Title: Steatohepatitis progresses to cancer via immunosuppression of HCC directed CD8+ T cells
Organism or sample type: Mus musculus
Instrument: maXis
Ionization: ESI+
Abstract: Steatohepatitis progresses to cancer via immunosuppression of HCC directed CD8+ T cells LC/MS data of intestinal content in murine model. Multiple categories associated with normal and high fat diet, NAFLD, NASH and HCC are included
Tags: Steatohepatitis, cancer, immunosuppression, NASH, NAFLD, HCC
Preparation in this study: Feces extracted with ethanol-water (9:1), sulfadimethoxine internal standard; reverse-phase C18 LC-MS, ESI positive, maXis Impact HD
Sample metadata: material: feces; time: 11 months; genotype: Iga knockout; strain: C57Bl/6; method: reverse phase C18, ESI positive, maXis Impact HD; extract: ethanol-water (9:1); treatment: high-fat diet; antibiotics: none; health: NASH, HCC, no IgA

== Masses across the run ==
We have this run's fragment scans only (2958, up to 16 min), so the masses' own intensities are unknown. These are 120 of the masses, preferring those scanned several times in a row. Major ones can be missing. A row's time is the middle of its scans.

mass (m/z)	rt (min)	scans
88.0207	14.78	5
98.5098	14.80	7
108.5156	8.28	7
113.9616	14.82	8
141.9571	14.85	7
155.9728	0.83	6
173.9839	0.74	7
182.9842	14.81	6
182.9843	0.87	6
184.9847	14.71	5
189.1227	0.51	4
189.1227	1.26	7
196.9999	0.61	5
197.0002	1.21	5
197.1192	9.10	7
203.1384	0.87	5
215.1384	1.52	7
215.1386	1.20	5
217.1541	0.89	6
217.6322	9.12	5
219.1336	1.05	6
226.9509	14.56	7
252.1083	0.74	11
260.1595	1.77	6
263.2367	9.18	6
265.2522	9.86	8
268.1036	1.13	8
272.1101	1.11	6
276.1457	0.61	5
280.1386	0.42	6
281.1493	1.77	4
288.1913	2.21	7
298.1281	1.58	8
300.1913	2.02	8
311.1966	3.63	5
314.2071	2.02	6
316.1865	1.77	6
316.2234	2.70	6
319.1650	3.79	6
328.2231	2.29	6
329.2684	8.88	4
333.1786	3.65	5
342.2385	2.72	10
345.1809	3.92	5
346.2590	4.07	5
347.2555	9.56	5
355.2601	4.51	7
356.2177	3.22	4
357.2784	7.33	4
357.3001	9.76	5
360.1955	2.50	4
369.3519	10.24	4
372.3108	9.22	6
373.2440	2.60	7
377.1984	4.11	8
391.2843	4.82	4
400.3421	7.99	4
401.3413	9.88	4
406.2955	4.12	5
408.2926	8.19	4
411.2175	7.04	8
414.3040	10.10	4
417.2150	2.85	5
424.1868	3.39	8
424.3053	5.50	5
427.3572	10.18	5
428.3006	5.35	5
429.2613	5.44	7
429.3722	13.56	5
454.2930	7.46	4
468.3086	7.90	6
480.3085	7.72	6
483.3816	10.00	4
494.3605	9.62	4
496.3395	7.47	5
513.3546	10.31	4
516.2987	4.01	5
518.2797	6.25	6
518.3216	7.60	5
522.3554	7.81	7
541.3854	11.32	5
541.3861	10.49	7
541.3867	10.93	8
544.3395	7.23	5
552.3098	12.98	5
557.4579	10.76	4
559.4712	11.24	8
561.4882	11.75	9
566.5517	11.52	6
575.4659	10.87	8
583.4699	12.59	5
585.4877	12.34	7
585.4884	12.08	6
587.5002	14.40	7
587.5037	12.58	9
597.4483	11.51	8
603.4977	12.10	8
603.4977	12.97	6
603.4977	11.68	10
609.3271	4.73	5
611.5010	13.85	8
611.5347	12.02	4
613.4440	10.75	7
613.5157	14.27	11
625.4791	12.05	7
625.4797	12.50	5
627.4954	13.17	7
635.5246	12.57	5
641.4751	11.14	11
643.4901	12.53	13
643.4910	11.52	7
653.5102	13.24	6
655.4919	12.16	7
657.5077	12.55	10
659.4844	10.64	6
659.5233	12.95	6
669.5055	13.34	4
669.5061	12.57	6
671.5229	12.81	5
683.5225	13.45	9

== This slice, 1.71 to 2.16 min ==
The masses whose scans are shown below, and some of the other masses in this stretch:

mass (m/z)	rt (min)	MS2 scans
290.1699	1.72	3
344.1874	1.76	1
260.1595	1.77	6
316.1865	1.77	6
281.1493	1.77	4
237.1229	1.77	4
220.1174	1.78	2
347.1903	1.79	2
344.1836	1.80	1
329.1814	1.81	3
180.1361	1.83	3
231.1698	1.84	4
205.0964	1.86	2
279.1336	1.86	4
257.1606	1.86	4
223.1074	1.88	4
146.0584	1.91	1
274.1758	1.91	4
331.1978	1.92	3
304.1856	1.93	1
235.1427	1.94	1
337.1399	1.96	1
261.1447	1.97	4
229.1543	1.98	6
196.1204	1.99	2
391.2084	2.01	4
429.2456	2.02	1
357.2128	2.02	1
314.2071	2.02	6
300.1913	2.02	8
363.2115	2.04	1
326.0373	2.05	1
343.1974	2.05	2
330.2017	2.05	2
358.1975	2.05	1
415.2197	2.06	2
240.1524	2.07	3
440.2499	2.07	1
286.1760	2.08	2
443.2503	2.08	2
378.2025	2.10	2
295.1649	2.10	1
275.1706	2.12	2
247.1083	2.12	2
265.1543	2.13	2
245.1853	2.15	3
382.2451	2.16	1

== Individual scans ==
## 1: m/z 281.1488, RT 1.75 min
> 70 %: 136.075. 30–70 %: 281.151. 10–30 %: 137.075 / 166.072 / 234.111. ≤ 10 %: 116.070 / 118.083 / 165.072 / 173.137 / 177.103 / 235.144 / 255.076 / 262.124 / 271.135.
Ranked ion formulas (unconfirmed): C14H21N2O4+ 0.62. If right, neutral C14H20N2O4, [M+H]+. Assuming C14H21N2O4+: fragments: 235.144 C13H19N2O2+, 234.111 C13H16NO3+, 136.075 C8H10NO+, 116.070 C5H10NO2+. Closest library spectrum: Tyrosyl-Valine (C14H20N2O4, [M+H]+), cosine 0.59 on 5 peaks; too weak to name it.

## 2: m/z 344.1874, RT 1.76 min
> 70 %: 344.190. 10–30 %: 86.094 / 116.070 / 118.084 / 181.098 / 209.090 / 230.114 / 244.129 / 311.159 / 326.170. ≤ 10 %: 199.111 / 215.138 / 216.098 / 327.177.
Fragments with one fitting formula: 116.070 C5H10NO2+. No formula scored well. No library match.

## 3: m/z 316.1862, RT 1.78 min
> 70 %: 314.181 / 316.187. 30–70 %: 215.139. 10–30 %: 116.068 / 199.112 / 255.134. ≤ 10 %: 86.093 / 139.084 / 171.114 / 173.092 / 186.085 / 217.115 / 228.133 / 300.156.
Composition C14H26N3O5+; not identified further. A better scan would help confirm this.

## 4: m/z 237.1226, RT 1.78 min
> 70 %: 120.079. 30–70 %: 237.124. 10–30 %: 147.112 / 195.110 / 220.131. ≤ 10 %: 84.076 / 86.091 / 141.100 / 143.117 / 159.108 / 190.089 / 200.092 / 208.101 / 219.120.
Composition C12H17N2O3+; not identified further. A better scan would help confirm this.

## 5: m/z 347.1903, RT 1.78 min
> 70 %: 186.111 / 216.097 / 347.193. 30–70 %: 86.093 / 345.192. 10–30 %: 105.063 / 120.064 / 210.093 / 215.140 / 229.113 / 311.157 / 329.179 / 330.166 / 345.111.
Ion formula probably C14H27N4O6+. A better scan would help confirm this.

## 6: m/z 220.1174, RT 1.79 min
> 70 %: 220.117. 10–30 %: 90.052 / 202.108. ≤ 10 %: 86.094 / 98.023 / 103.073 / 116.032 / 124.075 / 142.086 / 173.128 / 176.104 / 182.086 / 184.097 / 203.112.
Composition C9H18NO5+; not identified further. A better scan would help confirm this.

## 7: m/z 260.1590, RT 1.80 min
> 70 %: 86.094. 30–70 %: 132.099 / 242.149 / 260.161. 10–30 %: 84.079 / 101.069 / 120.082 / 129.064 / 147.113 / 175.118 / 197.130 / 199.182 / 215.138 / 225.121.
Neutral losses: H2O + NH3 to 225.121, CH3NO to 215.138. No formula scored well. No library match.

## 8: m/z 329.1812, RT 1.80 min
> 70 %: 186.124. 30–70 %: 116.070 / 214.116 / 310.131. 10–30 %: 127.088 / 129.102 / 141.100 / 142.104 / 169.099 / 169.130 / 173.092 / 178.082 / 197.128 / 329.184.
Ion C14H25N4O5+, likely [M+H]+ of C14H24N4O5; structure open. A better scan would help confirm this. Estimated probability 0.72.
Peak assignments: 116.070 = C5H10NO2+; 129.102 = C6H13N2O+; 173.092 = C7H13N2O3+ loss of C7H12N2O2; 178.082 = C5H12N3O4+ loss of C9H13NO; 186.124 = C8H16N3O2+ loss of C6H9NO3; 197.128 = C10H17N2O2+ loss of C4H8N2O3; 329.184 = C14H25N4O5+ precursor
Chance of each structure for C14H24N4O5 [M+H]+: Asn-Val-Pro, CC(C)C(NC(=O)C(N)CC(N)=O)C(=O)N1CCCC1C(=O)O: 0.14; not listed: 0.86

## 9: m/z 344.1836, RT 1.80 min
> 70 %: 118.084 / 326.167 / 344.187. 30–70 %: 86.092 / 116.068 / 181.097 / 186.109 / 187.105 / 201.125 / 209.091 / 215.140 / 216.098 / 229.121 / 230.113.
Neutral losses: C5H7NO3 to 215.140. No formula scored well. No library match.

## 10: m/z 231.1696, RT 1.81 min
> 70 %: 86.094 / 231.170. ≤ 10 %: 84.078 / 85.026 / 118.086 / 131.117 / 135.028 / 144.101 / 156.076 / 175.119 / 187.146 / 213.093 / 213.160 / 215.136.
Composition C11H23N2O3+; not identified further. A better scan would help confirm this.

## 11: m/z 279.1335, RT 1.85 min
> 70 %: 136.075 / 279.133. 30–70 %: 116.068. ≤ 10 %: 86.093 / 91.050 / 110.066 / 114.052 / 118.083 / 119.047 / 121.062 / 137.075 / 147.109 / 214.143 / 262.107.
Ion C14H19N2O4+, likely [M+H]+ of C14H18N2O4; structure open. Estimated probability 0.89. Likely class: Carboxylic acids and derivatives. A better scan would help confirm this.
Peak assignments: 91.050 = C2H7N2O2+ loss of C12H12O2; 136.075 = C8H10NO+ loss of C6H9NO3; 262.107 = C14H16NO4+ loss of NH3; 279.133 = C14H19N2O4+ precursor
Chance of each structure for C14H18N2O4 [M+H]+: tyrosyl-proline, NC(Cc1ccc(O)cc1)C(=O)N1CCCC1C(=O)O: 0.16; not listed: 0.84

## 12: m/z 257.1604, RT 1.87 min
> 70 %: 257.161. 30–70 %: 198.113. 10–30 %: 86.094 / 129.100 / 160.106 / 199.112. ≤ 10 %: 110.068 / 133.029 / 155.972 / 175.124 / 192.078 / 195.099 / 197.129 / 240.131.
Composition C11H21N4O3+; not identified further. A better scan would help confirm this.

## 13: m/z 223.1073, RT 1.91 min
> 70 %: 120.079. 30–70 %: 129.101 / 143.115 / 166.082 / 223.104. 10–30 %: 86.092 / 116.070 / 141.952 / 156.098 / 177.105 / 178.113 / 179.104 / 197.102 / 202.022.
Ion formula probably C11H15N2O3+. Much of the strong signal is not assigned to this ion.

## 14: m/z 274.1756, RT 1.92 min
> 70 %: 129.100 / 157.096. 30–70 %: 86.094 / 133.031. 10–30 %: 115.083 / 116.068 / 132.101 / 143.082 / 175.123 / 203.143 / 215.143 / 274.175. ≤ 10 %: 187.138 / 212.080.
Composition C12H24N3O4+; not identified further. A better scan would help confirm this.

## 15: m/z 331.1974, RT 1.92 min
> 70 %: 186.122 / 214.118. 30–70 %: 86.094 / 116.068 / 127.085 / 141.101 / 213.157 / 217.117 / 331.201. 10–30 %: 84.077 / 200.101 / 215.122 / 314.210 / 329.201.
Ion formula probably C14H27N4O5+.

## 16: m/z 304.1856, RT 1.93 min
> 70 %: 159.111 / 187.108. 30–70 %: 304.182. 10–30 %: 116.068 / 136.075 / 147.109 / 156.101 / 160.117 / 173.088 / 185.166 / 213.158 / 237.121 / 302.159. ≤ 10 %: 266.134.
No formula scored well. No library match.

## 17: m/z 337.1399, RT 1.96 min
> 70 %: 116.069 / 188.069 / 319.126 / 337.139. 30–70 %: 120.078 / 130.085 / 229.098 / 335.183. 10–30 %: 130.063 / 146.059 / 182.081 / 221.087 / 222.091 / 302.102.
Ion formula probably C16H21N2O6+. A better scan would help confirm this.

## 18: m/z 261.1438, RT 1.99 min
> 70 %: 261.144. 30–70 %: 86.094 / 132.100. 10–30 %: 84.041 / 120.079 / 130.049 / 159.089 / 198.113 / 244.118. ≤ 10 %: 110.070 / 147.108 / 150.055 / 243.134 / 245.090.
Composition C11H21N2O5+; not identified further. A better scan would help confirm this.

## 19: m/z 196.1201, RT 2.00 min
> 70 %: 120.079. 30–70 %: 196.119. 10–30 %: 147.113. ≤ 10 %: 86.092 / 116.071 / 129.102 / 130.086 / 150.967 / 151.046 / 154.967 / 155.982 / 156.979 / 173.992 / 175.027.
Fragments with one fitting formula: 129.102 C6H13N2O+. No formula scored well. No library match.

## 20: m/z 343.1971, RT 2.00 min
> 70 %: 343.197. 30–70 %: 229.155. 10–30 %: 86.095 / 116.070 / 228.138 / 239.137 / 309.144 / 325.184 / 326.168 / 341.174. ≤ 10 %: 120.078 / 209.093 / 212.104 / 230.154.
Ion formula probably C15H27N4O5+. A better scan would help confirm this.

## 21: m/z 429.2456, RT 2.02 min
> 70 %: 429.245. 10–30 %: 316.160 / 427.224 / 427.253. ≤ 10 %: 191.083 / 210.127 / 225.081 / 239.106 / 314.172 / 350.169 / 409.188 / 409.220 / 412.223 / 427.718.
No formula scored well. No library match.

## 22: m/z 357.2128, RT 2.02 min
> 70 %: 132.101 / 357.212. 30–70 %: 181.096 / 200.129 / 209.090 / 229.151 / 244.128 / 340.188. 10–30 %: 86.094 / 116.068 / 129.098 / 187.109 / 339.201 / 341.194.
Ion C16H29N4O5+, likely [M+H]+ of C16H28N4O5; structure open. A better scan would help confirm this. Estimated probability 0.88.
Peak assignments: 132.101 = C6H14NO2+; 181.096 = C9H13N2O2+ loss of C7H16N2O3; 200.129 = C13H16N2+•; 209.090 = C10H13N2O3+ loss of C6H16N2O2; 244.128 = C10H18N3O4+ loss of C6H11NO; 339.201 = C16H27N4O4+ loss of H2O; 357.212 = C16H29N4O5+ precursor

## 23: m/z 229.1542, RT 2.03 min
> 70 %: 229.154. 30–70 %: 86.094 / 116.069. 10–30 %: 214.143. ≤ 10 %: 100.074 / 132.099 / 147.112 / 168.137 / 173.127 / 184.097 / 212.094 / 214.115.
Composition C11H21N2O3+; not identified further. A better scan would help confirm this.

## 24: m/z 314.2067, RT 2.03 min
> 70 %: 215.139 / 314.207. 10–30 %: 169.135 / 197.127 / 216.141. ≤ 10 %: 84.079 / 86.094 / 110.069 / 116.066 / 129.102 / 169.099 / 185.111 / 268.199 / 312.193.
Ion C15H28N3O4+, likely [M+H]+ of C15H27N3O4; structure open. A better scan would help confirm this. Estimated probability 0.91.
Peak assignments: 129.102 = C6H13N2O+ loss of C9H15NO3; 197.127 = C10H17N2O2+ loss of C5H11NO2; 215.139 = C10H19N2O3+ loss of C5H9NO; 314.207 = C15H28N3O4+ precursor

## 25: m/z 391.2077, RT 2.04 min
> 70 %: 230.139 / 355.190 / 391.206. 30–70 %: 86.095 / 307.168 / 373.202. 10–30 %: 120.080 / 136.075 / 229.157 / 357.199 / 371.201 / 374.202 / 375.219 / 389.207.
Ion formula probably C17H31N2O8+. A better scan would help confirm this.

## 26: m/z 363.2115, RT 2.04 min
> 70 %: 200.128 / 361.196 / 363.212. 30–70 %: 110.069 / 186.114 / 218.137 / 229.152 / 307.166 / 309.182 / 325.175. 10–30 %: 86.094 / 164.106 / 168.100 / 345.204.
Ion formula probably C16H31N2O7+. A better scan would help confirm this.

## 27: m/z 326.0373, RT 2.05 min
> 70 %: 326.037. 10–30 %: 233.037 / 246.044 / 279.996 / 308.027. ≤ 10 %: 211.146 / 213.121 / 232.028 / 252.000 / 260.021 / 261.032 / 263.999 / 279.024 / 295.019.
[M+H]+ of C11H11N5O3S2, probably Urothion, CSc1c(C(O)CO)sc2nc3nc(N)[nH]c(=O)c3nc12. Estimated probability 0.76.
Peak assignments: 232.028 = C9H6N5OS+ loss of C2H6O2S; 246.044 = C10H8N5OS+ loss of CH4O2S; 252.000 = C8H6N5OS2+ loss of C3H6O2; 261.032 = C10H7N5O2S+•; 263.999 = C9H6N5OS2+ (piece *c1sc2nc3nc(N)[nH]c(=O)c3nc2c1SC); 279.024 = C10H9N5OS2+•; 295.019 = C10H9N5O2S2+•; 308.027 = C11H10N5O2S2+ loss of H2O; 326.037 = C11H12N5O3S2+ precursor
Chance of each structure for C11H11N5O3S2 [M+H]+: Urothion, CSc1c(C(O)CO)sc2nc3nc(N)[nH]c(=O)c3nc12: 0.76; not listed: 0.24

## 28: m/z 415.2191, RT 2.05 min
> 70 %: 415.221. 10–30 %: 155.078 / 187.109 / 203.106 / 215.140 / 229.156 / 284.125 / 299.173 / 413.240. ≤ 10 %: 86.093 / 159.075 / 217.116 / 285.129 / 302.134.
Fragments with one fitting formula: 159.075 C6H11N2O3+. No formula scored well. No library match.

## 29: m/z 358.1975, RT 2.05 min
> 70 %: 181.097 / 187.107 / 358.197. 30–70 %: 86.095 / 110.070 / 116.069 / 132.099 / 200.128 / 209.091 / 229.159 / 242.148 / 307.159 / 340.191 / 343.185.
Ion formula probably C16H28N3O6+.

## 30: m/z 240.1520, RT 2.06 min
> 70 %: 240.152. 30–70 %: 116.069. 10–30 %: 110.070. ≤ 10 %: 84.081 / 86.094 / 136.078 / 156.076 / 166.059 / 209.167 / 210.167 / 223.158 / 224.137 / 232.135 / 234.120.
Fragments with one fitting formula: 84.081 C5H10N+. No formula scored well. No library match.

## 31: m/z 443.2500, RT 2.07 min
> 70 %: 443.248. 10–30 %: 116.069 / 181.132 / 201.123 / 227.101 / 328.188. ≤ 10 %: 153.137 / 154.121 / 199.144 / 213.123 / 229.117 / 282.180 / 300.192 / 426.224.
Ion C20H35N4O7+, likely [M+H]+ of C20H34N4O7; structure open. A better scan would help confirm this. Estimated probability 0.71.
Peak assignments: 153.137 = C9H17N2+; 181.132 = C10H17N2O+; 199.144 = C10H19N2O2+; 201.123 = C9H17N2O3+; 213.123 = C10H17N2O3+; 227.101 = C10H15N2O4+; 229.117 = C10H17N2O4+; 282.180 = C14H24N3O3+ loss of C6H11NO4; 426.224 = C20H32N3O7+ loss of NH3; 443.248 = C20H35N4O7+ precursor

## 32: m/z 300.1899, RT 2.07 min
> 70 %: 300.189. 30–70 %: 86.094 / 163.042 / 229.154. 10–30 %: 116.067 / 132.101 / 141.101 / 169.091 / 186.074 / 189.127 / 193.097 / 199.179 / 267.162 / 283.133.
Composition C14H26N3O4+; not identified further. A better scan would help confirm this.

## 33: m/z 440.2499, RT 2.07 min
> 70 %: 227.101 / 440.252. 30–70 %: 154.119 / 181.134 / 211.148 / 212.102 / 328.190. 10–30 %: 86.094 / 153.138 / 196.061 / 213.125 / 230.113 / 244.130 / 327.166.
Fragments with one fitting formula: 153.138 C9H17N2+. No formula scored well. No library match.

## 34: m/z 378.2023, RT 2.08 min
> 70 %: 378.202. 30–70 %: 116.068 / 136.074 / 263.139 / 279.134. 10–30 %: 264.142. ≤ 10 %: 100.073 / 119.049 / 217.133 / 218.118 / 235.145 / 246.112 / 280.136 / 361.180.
Ion formula probably C19H28N3O5+. A better scan would help confirm this.

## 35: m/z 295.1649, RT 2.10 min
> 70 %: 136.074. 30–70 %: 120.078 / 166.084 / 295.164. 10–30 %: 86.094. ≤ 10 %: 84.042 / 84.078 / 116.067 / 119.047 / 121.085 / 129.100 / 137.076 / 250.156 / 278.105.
Ion C15H23N2O4+, likely [M+H]+ of C15H22N2O4; structure open. Estimated probability 0.85. Likely class: Carboxylic acids and derivatives. A better scan would help confirm this.
Peak assignments: 121.085 = C5H13O3+ loss of C10H10N2O; 136.074 = C8H10NO+ loss of C7H13NO3; 295.164 = C15H23N2O4+ precursor
Chance of each structure for C15H22N2O4 [M+H]+: H-Tyr-Leu-OH, CC(C)CC(NC(=O)C(N)Cc1ccc(O)cc1)C(=O)O: 0.08; H-Leu-Tyr-OH, CC(C)CC(N)C(=O)NC(Cc1ccc(O)cc1)C(=O)O: 0.07; H-Tyr-Ile-OH, CCC(C)C(NC(=O)C(N)Cc1ccc(O)cc1)C(=O)O: 0.04; CCCCC(NC(=O)C(N)Cc1ccc(O)cc1)C(=O)O: 0.03; not listed: 0.78

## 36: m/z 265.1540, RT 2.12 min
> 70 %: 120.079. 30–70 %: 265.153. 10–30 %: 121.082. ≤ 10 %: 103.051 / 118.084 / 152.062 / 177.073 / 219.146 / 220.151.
Composition C14H21N2O3+; not identified further. A better scan would help confirm this.

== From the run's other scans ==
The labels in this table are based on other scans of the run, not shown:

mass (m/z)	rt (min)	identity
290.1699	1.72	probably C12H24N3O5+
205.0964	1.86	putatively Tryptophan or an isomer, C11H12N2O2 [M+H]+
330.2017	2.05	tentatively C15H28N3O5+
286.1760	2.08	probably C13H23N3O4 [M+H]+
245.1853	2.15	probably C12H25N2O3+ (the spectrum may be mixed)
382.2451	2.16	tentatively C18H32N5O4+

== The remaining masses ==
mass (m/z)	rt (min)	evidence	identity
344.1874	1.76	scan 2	unknown
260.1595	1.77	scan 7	unknown
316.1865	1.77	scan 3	probably C14H26N3O5+
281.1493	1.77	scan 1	unknown
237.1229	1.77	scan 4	probably C12H17N2O3+
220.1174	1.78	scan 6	probably C9H18NO5+
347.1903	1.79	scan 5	tentatively C14H27N4O6+
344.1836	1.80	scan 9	unknown
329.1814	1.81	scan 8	probably C14H24N4O5 [M+H]+
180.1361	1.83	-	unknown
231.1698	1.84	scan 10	probably C11H23N2O3+
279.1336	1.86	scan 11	probably C14H18N2O4 [M+H]+
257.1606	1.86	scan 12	probably C11H21N4O3+
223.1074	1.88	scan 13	tentatively C11H15N2O3+ (the spectrum may be mixed)
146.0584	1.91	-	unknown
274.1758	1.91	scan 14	probably C12H24N3O4+
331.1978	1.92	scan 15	tentatively C14H27N4O5+
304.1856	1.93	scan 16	unknown
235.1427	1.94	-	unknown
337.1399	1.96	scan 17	tentatively C16H21N2O6+
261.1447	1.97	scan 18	probably C11H21N2O5+
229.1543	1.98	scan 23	probably C11H21N2O3+
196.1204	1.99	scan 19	unknown
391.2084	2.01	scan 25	tentatively C17H31N2O8+
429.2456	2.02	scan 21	unknown
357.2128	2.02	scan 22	probably C16H28N4O5 [M+H]+
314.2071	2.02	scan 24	probably C15H27N3O4 [M+H]+
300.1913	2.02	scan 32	probably C14H26N3O4+
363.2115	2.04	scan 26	tentatively C16H31N2O7+
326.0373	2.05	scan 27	likely Urothion, C11H11N5O3S2 [M+H]+
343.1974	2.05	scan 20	tentatively C15H27N4O5+
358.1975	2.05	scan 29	tentatively C16H28N3O6+
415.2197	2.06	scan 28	unknown
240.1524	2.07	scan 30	unknown
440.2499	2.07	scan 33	unknown
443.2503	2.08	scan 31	probably C20H34N4O7 [M+H]+
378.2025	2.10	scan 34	tentatively C19H28N3O5+
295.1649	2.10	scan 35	probably C15H22N2O4 [M+H]+
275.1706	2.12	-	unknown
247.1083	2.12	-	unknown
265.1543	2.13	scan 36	probably C14H21N2O3+